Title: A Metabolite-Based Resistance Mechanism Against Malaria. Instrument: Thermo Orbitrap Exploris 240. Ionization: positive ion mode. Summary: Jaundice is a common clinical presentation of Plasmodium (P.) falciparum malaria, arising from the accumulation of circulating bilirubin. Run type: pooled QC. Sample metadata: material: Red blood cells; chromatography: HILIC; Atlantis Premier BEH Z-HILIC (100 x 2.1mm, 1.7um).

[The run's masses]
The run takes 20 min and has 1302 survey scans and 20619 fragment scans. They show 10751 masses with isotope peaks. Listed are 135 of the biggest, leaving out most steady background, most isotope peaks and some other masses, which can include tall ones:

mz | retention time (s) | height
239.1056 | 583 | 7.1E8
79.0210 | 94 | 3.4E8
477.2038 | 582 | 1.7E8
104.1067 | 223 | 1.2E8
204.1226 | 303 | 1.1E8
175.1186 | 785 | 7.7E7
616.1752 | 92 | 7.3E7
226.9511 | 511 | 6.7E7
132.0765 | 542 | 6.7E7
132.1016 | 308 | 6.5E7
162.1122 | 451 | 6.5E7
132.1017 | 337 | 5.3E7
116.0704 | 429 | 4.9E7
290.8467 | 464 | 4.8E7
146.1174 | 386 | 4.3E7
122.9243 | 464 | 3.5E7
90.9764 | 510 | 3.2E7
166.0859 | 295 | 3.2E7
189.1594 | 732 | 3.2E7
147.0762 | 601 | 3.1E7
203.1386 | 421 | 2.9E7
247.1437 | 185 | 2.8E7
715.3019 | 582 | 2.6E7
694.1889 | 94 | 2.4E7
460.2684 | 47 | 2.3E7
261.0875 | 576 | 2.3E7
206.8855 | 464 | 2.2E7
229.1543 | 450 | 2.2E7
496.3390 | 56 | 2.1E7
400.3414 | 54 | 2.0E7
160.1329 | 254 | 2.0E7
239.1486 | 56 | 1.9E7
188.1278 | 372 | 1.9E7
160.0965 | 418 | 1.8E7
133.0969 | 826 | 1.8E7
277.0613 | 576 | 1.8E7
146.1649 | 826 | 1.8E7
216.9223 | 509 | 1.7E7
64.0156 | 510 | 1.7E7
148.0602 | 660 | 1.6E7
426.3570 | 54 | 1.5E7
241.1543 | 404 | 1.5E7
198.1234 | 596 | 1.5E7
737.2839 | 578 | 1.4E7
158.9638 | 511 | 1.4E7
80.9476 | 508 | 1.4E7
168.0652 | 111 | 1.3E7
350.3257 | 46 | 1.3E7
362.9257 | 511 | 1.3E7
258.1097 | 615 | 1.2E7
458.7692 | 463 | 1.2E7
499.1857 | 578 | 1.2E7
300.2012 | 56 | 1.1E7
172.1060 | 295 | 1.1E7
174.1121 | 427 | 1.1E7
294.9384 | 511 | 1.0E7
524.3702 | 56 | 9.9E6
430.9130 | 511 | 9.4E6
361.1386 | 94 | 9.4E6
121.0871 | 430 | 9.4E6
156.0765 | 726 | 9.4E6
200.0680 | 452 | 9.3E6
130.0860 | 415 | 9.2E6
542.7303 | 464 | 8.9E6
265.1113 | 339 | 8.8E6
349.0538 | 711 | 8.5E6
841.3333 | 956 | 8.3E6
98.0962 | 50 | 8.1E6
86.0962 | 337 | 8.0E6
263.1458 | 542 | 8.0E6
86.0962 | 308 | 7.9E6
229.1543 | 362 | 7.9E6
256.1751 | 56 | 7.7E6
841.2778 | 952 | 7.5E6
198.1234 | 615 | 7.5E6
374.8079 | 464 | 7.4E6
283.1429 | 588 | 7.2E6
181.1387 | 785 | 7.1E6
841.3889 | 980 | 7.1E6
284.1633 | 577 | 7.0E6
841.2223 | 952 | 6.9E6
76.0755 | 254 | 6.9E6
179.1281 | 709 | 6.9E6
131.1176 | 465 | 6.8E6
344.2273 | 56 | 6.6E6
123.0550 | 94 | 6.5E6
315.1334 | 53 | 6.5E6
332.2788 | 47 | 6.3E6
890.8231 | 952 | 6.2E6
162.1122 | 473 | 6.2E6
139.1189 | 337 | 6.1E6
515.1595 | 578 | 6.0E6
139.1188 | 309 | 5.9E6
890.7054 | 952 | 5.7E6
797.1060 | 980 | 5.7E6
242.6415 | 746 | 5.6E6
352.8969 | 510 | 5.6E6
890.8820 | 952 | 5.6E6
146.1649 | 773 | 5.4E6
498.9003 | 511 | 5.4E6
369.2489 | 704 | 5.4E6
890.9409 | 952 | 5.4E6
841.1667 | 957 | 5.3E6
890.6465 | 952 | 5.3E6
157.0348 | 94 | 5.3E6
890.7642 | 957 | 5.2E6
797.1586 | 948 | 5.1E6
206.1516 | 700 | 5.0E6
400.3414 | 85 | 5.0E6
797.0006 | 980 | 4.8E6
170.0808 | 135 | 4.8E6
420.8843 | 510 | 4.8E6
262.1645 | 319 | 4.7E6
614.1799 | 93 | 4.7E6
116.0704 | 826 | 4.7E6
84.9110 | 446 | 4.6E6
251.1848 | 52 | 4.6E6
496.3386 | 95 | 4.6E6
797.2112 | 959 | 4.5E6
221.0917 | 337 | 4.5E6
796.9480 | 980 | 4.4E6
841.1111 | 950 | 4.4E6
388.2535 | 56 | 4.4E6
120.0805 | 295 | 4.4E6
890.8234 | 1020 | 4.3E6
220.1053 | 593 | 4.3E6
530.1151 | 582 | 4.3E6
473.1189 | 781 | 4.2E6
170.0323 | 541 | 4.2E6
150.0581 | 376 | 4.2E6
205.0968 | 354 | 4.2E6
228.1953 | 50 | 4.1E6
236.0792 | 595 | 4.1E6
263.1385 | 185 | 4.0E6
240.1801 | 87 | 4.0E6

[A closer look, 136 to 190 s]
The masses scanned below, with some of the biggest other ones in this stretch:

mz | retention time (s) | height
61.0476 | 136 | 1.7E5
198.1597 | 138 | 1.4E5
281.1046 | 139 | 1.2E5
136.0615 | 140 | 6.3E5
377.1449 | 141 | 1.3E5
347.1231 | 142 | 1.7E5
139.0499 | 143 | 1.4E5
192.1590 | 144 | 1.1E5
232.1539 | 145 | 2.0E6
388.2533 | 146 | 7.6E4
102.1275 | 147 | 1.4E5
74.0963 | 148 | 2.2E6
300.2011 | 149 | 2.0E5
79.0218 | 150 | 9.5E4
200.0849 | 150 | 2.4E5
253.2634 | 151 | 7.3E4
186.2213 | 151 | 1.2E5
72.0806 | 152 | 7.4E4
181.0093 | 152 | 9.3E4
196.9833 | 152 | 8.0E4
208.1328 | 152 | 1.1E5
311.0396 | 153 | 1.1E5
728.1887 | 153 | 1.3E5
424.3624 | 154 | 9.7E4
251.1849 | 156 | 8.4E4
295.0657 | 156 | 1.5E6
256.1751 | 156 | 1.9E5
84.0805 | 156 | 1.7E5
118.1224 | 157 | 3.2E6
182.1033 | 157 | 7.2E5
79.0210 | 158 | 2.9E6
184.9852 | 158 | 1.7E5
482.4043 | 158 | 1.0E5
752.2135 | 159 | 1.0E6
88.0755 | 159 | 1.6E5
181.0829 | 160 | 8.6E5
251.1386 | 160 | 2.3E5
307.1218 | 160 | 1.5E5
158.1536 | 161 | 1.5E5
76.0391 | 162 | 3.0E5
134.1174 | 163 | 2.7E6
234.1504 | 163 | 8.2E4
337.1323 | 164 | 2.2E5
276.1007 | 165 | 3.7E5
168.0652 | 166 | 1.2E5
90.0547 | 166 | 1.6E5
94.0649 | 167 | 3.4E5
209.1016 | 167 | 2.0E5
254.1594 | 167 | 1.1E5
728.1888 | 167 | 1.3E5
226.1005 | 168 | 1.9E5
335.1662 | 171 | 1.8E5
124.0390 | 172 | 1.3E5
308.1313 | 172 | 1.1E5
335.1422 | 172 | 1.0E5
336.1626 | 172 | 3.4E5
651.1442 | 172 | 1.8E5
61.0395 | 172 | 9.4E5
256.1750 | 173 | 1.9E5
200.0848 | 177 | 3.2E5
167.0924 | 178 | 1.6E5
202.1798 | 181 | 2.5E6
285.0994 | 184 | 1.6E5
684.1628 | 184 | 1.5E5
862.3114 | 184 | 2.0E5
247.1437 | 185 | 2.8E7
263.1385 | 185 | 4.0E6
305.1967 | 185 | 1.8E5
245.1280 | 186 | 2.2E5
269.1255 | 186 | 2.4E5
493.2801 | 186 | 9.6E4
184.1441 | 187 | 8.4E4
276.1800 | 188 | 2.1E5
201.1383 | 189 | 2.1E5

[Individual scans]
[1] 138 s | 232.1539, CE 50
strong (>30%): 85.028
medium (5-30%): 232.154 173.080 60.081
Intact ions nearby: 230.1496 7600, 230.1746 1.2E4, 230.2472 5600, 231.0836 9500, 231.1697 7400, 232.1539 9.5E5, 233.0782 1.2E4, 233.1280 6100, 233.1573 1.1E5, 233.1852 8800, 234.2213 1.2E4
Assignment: [M+H]+ of CAR 4:0, C11H21NO4 (rule-based lipid annotation). Branching and the place of the chain on the backbone are not determined.
Assigned peaks:
  m/z 232.154 C11H22NO4+ precursor
  m/z 173.080 C8H13O4+
  m/z 85.028 C4H5O2+
  m/z 60.081 C3H10N+

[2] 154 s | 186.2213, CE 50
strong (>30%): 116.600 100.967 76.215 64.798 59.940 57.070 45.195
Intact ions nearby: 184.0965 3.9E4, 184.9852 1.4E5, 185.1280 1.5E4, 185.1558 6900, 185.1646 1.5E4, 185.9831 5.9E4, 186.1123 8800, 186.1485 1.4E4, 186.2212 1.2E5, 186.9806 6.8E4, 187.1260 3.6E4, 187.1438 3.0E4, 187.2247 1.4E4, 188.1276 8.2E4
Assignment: Ion formula C12H28N+; adduct and structure open. Some main peaks are unassigned, so the spectrum may be mixed.

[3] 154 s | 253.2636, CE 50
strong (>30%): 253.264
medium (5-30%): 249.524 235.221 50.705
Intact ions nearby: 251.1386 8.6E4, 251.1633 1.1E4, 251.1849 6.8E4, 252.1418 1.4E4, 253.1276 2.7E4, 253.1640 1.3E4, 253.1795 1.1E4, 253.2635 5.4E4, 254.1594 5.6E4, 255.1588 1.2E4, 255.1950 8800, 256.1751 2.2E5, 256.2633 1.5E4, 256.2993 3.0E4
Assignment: Ion formula C16H33N2+; adduct and structure open. This scan alone may not settle the call.

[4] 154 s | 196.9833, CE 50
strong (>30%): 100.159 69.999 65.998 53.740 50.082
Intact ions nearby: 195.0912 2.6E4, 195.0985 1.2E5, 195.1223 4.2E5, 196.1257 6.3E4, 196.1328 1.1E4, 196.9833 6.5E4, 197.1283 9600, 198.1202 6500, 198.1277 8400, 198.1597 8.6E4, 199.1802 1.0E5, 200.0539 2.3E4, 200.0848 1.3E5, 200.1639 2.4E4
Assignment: Tentative composition C5H3KN4NaO+. This ion alone may not settle the call. Some main peaks are unassigned, so the spectrum may be mixed.

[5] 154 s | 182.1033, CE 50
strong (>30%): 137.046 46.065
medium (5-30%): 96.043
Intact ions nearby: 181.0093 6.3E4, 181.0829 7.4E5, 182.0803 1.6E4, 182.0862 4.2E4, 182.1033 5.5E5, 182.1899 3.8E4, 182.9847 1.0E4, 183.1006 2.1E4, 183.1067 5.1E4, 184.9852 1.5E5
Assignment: Ion C7H12N5O+, likely [M+H]+ of C7H11N5O; structure open. Confidence 0.72.
Assigned peaks:
  m/z 137.046 C5H5N4O+
  m/z 46.065 C2H8N+

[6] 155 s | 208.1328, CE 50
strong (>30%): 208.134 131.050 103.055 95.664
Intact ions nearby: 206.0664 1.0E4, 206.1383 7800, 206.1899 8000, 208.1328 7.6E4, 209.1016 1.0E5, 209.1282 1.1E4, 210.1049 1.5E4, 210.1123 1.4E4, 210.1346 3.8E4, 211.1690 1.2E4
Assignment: Ion formula C12H18NO2+; adduct and structure open. Confidence 1.00.
Assigned peaks:
  m/z 208.134 C12H18NO2+ precursor
  m/z 131.050 C9H7O+
  m/z 103.055 C8H7+

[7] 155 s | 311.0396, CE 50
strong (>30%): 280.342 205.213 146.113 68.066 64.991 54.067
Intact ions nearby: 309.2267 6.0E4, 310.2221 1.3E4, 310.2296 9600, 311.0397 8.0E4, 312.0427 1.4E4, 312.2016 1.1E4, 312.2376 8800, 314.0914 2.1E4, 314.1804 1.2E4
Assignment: Tentative composition C10H8KN8O2+. This ion alone may not settle the call. Some main peaks are unassigned, so the spectrum may be mixed.

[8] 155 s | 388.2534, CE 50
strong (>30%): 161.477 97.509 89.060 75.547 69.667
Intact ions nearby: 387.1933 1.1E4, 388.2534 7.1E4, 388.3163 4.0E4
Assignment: Tentative composition C16H38NO9+. This scan alone may not settle the call. Some main peaks are unassigned, so the spectrum may be mixed.

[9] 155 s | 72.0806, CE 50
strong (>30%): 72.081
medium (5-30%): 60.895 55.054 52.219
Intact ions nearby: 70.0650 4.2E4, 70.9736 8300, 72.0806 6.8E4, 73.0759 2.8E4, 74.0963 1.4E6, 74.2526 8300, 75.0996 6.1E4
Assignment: Ion formula C4H10N+; adduct and structure open. This scan alone may not settle the call.

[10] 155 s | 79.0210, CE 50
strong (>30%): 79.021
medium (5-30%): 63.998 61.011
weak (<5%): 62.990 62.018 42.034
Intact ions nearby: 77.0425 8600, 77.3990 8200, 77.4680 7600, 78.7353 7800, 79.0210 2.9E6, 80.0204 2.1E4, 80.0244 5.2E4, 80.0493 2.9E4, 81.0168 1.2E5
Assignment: [M+H]+ of C2H6OS, probably Dimethyl sulfoxide, C[S+](C)[O-]. Confidence 0.78.
Possible structures for C2H6OS [M+H]+ (probability):
  78% Dimethyl sulfoxide, C[S+](C)[O-]
  22% none of these
Assigned peaks:
  m/z 79.021 C2H7OS+ precursor
  m/z 62.990 CH3OS+
  m/z 61.011 C2H5S+

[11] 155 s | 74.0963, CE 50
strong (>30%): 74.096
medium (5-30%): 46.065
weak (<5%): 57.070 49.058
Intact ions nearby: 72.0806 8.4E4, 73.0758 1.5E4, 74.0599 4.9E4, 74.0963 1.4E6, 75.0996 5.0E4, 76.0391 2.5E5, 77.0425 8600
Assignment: Ion formula C4H12N+; adduct and structure open. Confidence 1.00. Class: Organonitrogen compounds. May be an in-source fragment.
Assigned peaks:
  m/z 74.096 C4H12N+ precursor
  m/z 57.070 C4H9+
  m/z 46.065 C2H8N+

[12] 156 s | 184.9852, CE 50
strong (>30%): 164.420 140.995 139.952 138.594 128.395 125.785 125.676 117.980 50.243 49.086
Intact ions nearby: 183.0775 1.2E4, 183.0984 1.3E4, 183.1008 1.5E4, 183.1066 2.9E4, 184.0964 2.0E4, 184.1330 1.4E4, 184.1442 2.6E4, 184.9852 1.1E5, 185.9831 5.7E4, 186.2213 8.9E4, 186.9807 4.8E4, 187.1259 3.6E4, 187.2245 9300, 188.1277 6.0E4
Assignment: Reads as inorganic or metal-containing ion. This scan alone may not settle the call. Confidence 0.78.

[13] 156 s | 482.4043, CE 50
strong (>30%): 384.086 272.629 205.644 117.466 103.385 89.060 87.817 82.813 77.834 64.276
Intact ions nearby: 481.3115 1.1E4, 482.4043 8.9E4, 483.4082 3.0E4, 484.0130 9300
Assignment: Tentative composition C25H56NO7+. This scan alone may not settle the call. Some main peaks are unassigned, so the spectrum may be mixed.

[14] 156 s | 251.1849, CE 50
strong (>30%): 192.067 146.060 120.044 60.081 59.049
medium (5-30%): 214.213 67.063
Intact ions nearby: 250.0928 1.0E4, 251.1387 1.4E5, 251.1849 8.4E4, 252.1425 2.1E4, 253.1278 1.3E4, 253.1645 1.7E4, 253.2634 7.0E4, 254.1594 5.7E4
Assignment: Tentative composition C12H27O5+. This scan alone may not settle the call. Some main peaks are unassigned, so the spectrum may be mixed. The spectrum may be mixed.

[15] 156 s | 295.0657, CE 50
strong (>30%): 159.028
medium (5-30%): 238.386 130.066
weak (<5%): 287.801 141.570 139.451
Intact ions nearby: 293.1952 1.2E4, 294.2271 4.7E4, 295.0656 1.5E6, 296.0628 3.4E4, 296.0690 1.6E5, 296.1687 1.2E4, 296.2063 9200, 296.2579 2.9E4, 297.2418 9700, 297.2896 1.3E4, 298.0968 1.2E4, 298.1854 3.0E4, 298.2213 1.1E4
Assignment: Tentative composition C10H8N8NaO2+. This scan alone may not settle the call. Confidence 0.81.
Assigned peaks:
  m/z 159.028 C5H4N4NaO+

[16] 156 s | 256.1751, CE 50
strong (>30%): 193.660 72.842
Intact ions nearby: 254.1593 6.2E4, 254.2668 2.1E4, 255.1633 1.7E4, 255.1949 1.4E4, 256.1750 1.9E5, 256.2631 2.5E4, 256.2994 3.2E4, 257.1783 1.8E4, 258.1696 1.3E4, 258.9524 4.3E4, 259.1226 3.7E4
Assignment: Ion formula C10H26NO6+; adduct and structure open. This ion alone may not settle the call.

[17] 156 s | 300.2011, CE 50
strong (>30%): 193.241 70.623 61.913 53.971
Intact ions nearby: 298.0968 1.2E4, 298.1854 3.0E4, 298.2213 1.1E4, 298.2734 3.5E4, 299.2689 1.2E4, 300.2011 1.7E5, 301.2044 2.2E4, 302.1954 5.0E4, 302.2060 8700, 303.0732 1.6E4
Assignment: Ion formula C12H30NO7+; adduct and structure open. This scan alone may not settle the call. Some main peaks are unassigned, so the spectrum may be mixed.

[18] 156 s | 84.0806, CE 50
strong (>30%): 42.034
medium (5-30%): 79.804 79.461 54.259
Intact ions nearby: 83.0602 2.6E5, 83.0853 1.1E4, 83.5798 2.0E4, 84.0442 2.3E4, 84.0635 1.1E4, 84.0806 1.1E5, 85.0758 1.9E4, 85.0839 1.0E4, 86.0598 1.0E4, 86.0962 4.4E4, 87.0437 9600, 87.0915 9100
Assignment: Ion formula C5H10N+; adduct and structure open. This scan alone may not settle the call. Confidence 0.98.
Assigned peaks:
  m/z 42.034 C2H4N+

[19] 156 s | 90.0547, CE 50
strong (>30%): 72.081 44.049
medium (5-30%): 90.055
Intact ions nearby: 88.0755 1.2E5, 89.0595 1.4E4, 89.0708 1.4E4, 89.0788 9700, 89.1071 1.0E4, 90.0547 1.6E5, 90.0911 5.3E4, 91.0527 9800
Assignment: [M+H]+ of C3H7NO2; best candidate, uncertain: Alanine, CC(N)C(=O)O. Confidence 0.51. Class: Carboxylic acids and derivatives.
Possible structures for C3H7NO2 [M+H]+ (probability):
  51% Alanine, CC(N)C(=O)O
  13% Sarcosine, CNCC(=O)O
  36% none of these
Assigned peaks:
  m/z 90.055 C3H8NO2+ precursor
  m/z 44.049 C2H6N+

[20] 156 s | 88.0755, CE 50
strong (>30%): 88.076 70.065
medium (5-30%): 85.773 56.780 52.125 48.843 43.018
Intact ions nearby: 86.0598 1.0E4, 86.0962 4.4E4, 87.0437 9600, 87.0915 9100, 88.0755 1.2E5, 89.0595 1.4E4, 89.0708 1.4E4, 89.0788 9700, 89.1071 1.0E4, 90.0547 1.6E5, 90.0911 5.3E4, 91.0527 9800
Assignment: Ion C4H10NO+, likely [M+H]+ of C4H9NO; structure open. Confidence 0.88.
Possible structures for C4H9NO [M+H]+ (probability):
  24% Dimethylacetamide, CC(=O)N(C)C
  7% 3-aminobutan-2-one, CC(=O)C(C)N
  4% pyrrolidin-3-ol, OC1CCNC1
  3% 2-(1-Aziridinyl)ethanol, OCCN1CC1
  62% none of these
Assigned peaks:
  m/z 88.076 C4H10NO+ precursor
  m/z 70.065 C4H8N+
  m/z 43.018 C2H3O+

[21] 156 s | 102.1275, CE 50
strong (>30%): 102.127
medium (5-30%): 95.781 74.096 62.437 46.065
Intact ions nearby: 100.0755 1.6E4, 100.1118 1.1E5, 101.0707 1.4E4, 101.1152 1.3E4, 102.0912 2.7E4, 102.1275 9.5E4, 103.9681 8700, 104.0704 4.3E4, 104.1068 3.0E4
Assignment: [M+H]+ of C6H15N, probably Triethylamine, CCN(CC)CC. Confidence 0.76. Class: Organonitrogen compounds. This scan alone may not settle the call.
Possible structures for C6H15N [M+H]+ (probability):
  76% Triethylamine, CCN(CC)CC
  24% none of these
Assigned peaks:
  m/z 102.127 C6H16N+ precursor
  m/z 74.096 C4H12N+
  m/z 46.065 C2H8N+

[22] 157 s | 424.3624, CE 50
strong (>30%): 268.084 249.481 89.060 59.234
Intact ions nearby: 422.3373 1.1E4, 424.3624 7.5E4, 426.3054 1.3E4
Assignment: Tentative composition C22H50NO6+. This scan alone may not settle the call. Some main peaks are unassigned, so the spectrum may be mixed.

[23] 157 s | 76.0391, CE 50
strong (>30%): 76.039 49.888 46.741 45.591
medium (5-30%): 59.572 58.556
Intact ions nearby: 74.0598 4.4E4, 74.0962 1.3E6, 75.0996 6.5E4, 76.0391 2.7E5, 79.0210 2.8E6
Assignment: Tentative composition C2H6NO2+. This scan alone may not settle the call. Some main peaks are unassigned, so the spectrum may be mixed.

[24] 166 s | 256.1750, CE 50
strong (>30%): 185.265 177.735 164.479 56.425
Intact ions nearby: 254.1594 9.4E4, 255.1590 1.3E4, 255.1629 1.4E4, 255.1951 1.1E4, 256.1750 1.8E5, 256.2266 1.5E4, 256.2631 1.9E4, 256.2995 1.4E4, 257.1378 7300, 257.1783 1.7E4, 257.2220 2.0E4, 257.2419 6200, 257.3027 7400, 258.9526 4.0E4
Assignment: Tentative composition C10H26NO6+. This ion alone may not settle the call. Some main peaks are unassigned, so the spectrum may be mixed.

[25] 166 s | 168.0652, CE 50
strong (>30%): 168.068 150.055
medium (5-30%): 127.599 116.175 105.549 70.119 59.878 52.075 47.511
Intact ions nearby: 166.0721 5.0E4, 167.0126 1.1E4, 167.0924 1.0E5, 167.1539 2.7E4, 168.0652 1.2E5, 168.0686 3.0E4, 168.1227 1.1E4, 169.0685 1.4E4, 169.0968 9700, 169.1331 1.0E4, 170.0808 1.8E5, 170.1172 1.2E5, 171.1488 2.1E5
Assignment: Ion formula C8H10NO3+; adduct and structure open.

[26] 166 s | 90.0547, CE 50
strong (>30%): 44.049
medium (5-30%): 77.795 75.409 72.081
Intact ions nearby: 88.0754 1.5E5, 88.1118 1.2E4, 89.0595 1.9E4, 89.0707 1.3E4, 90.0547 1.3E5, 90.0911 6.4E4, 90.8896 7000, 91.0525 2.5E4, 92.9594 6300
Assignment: [M+H]+ of C3H7NO2; best candidate, uncertain: Alanine, CC(N)C(=O)O. Confidence 0.51. Class: Carboxylic acids and derivatives.
Possible structures for C3H7NO2 [M+H]+ (probability):
  51% Alanine, CC(N)C(=O)O
  13% Sarcosine, CNCC(=O)O
  36% none of these
Assigned peaks:
  m/z 44.049 C2H6N+

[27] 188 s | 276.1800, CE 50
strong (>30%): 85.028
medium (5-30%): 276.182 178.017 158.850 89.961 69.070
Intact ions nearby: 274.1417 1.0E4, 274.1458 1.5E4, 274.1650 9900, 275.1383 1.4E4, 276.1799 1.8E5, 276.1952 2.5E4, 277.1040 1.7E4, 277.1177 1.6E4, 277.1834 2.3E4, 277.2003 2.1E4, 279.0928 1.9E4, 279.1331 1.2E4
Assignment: Ion formula C13H26NO5+; adduct and structure open. Confidence 0.93.
Assigned peaks:
  m/z 276.182 C13H26NO5+ precursor
  m/z 85.028 C4H5O2+
  m/z 69.070 C5H9+

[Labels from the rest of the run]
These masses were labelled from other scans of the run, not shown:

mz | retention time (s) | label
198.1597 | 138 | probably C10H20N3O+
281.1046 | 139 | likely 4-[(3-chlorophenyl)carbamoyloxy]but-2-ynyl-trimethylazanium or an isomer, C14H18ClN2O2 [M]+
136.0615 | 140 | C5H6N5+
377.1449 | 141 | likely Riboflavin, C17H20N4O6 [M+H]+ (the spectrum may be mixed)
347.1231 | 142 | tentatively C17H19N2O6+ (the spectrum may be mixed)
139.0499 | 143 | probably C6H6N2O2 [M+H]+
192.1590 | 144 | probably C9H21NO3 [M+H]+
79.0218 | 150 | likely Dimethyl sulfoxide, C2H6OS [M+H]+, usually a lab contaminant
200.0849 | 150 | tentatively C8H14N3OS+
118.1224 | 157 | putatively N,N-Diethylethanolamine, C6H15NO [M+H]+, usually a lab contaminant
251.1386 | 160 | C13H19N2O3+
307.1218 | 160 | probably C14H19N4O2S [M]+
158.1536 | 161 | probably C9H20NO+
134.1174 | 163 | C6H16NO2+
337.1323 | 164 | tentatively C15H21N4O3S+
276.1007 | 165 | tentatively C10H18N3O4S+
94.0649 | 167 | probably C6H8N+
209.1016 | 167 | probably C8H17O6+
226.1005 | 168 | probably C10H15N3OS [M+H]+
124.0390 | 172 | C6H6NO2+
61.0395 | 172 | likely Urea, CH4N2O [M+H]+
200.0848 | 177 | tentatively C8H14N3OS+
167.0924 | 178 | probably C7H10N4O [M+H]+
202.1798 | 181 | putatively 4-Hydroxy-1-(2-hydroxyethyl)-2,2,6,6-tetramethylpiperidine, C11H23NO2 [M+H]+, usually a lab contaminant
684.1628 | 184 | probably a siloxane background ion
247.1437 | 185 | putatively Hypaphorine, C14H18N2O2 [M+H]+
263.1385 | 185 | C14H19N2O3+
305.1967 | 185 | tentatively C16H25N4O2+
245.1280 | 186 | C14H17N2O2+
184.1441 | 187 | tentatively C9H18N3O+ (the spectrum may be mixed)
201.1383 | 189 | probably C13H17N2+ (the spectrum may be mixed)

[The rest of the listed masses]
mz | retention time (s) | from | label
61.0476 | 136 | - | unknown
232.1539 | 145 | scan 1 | CAR 4:0, C11H21NO4 [M+H]+
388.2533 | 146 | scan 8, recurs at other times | tentatively C16H38NO9+ (the spectrum may be mixed) (perhaps background, or a peak's tail)
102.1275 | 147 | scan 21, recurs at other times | likely Triethylamine, C6H15N [M+H]+, usually a lab contaminant (perhaps background, or a peak's tail)
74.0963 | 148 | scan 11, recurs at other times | C4H12N+ (perhaps background, or a peak's tail)
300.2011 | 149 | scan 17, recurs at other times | probably C12H30NO7+ (the spectrum may be mixed) (perhaps background, or a peak's tail)
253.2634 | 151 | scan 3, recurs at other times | probably C16H33N2+ (perhaps background, or a peak's tail)
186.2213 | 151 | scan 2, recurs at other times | probably C12H28N+ (the spectrum may be mixed) (perhaps background, or a peak's tail)
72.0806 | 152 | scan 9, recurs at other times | probably C4H10N+ (perhaps background, or a peak's tail)
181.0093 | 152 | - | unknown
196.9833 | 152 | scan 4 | tentatively C5H3KN4NaO+ (the spectrum may be mixed)
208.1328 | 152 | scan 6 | C12H18NO2+
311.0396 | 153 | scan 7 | tentatively C10H8KN8O2+ (the spectrum may be mixed)
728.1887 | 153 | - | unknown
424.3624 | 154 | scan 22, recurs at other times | tentatively C22H50NO6+ (the spectrum may be mixed) (perhaps background, or a peak's tail)
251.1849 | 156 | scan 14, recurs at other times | tentatively C12H27O5+ (the spectrum may be mixed) (perhaps background, or a peak's tail)
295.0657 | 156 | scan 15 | tentatively C10H8N8NaO2+
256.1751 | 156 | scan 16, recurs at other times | probably C10H26NO6+ (perhaps background, or a peak's tail)
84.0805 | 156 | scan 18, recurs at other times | probably C5H10N+ (perhaps background, or a peak's tail)
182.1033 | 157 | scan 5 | probably C7H11N5O [M+H]+
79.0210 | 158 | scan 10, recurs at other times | likely Dimethyl sulfoxide, C2H6OS [M+H]+, usually a lab contaminant (perhaps background, or a peak's tail)
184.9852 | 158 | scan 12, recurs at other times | probably an inorganic or metal-containing ion (perhaps background, or a peak's tail)
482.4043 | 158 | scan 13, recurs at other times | tentatively C25H56NO7+ (the spectrum may be mixed) (perhaps background, or a peak's tail)
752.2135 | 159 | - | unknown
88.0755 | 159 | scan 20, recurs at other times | probably C4H9NO [M+H]+ (perhaps background, or a peak's tail)
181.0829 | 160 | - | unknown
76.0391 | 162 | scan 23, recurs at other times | tentatively C2H6NO2+ (the spectrum may be mixed) (perhaps background, or a peak's tail)
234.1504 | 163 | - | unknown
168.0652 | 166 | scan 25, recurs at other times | probably C8H10NO3+ (perhaps background, or a peak's tail)
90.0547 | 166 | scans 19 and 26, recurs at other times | tentatively Alanine, C3H7NO2 [M+H]+ (perhaps background, or a peak's tail)
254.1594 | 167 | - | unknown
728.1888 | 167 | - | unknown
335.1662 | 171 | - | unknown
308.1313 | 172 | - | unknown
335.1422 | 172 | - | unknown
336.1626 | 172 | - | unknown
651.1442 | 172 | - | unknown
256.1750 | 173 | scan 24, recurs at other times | tentatively C10H26NO6+ (the spectrum may be mixed) (perhaps background, or a peak's tail)
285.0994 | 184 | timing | probably [M+K]+ of the molecule that gives 247.1437 (putatively Hypaphorine)
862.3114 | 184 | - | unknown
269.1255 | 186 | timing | probably [M+Na]+ of the molecule that gives 247.1437 (putatively Hypaphorine)
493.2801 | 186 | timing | probably [2M+H]+ of the molecule that gives 247.1437 (putatively Hypaphorine)
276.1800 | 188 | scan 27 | C13H26NO5+

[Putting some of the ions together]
- At 185 s, 4 masses probably come from one molecule, putatively Hypaphorine (C14H18N2O2): 247.1437 [M+H]+, 269.1255 [M+Na]+, 285.0994 [M+K]+ and 493.2801 [2M+H]+.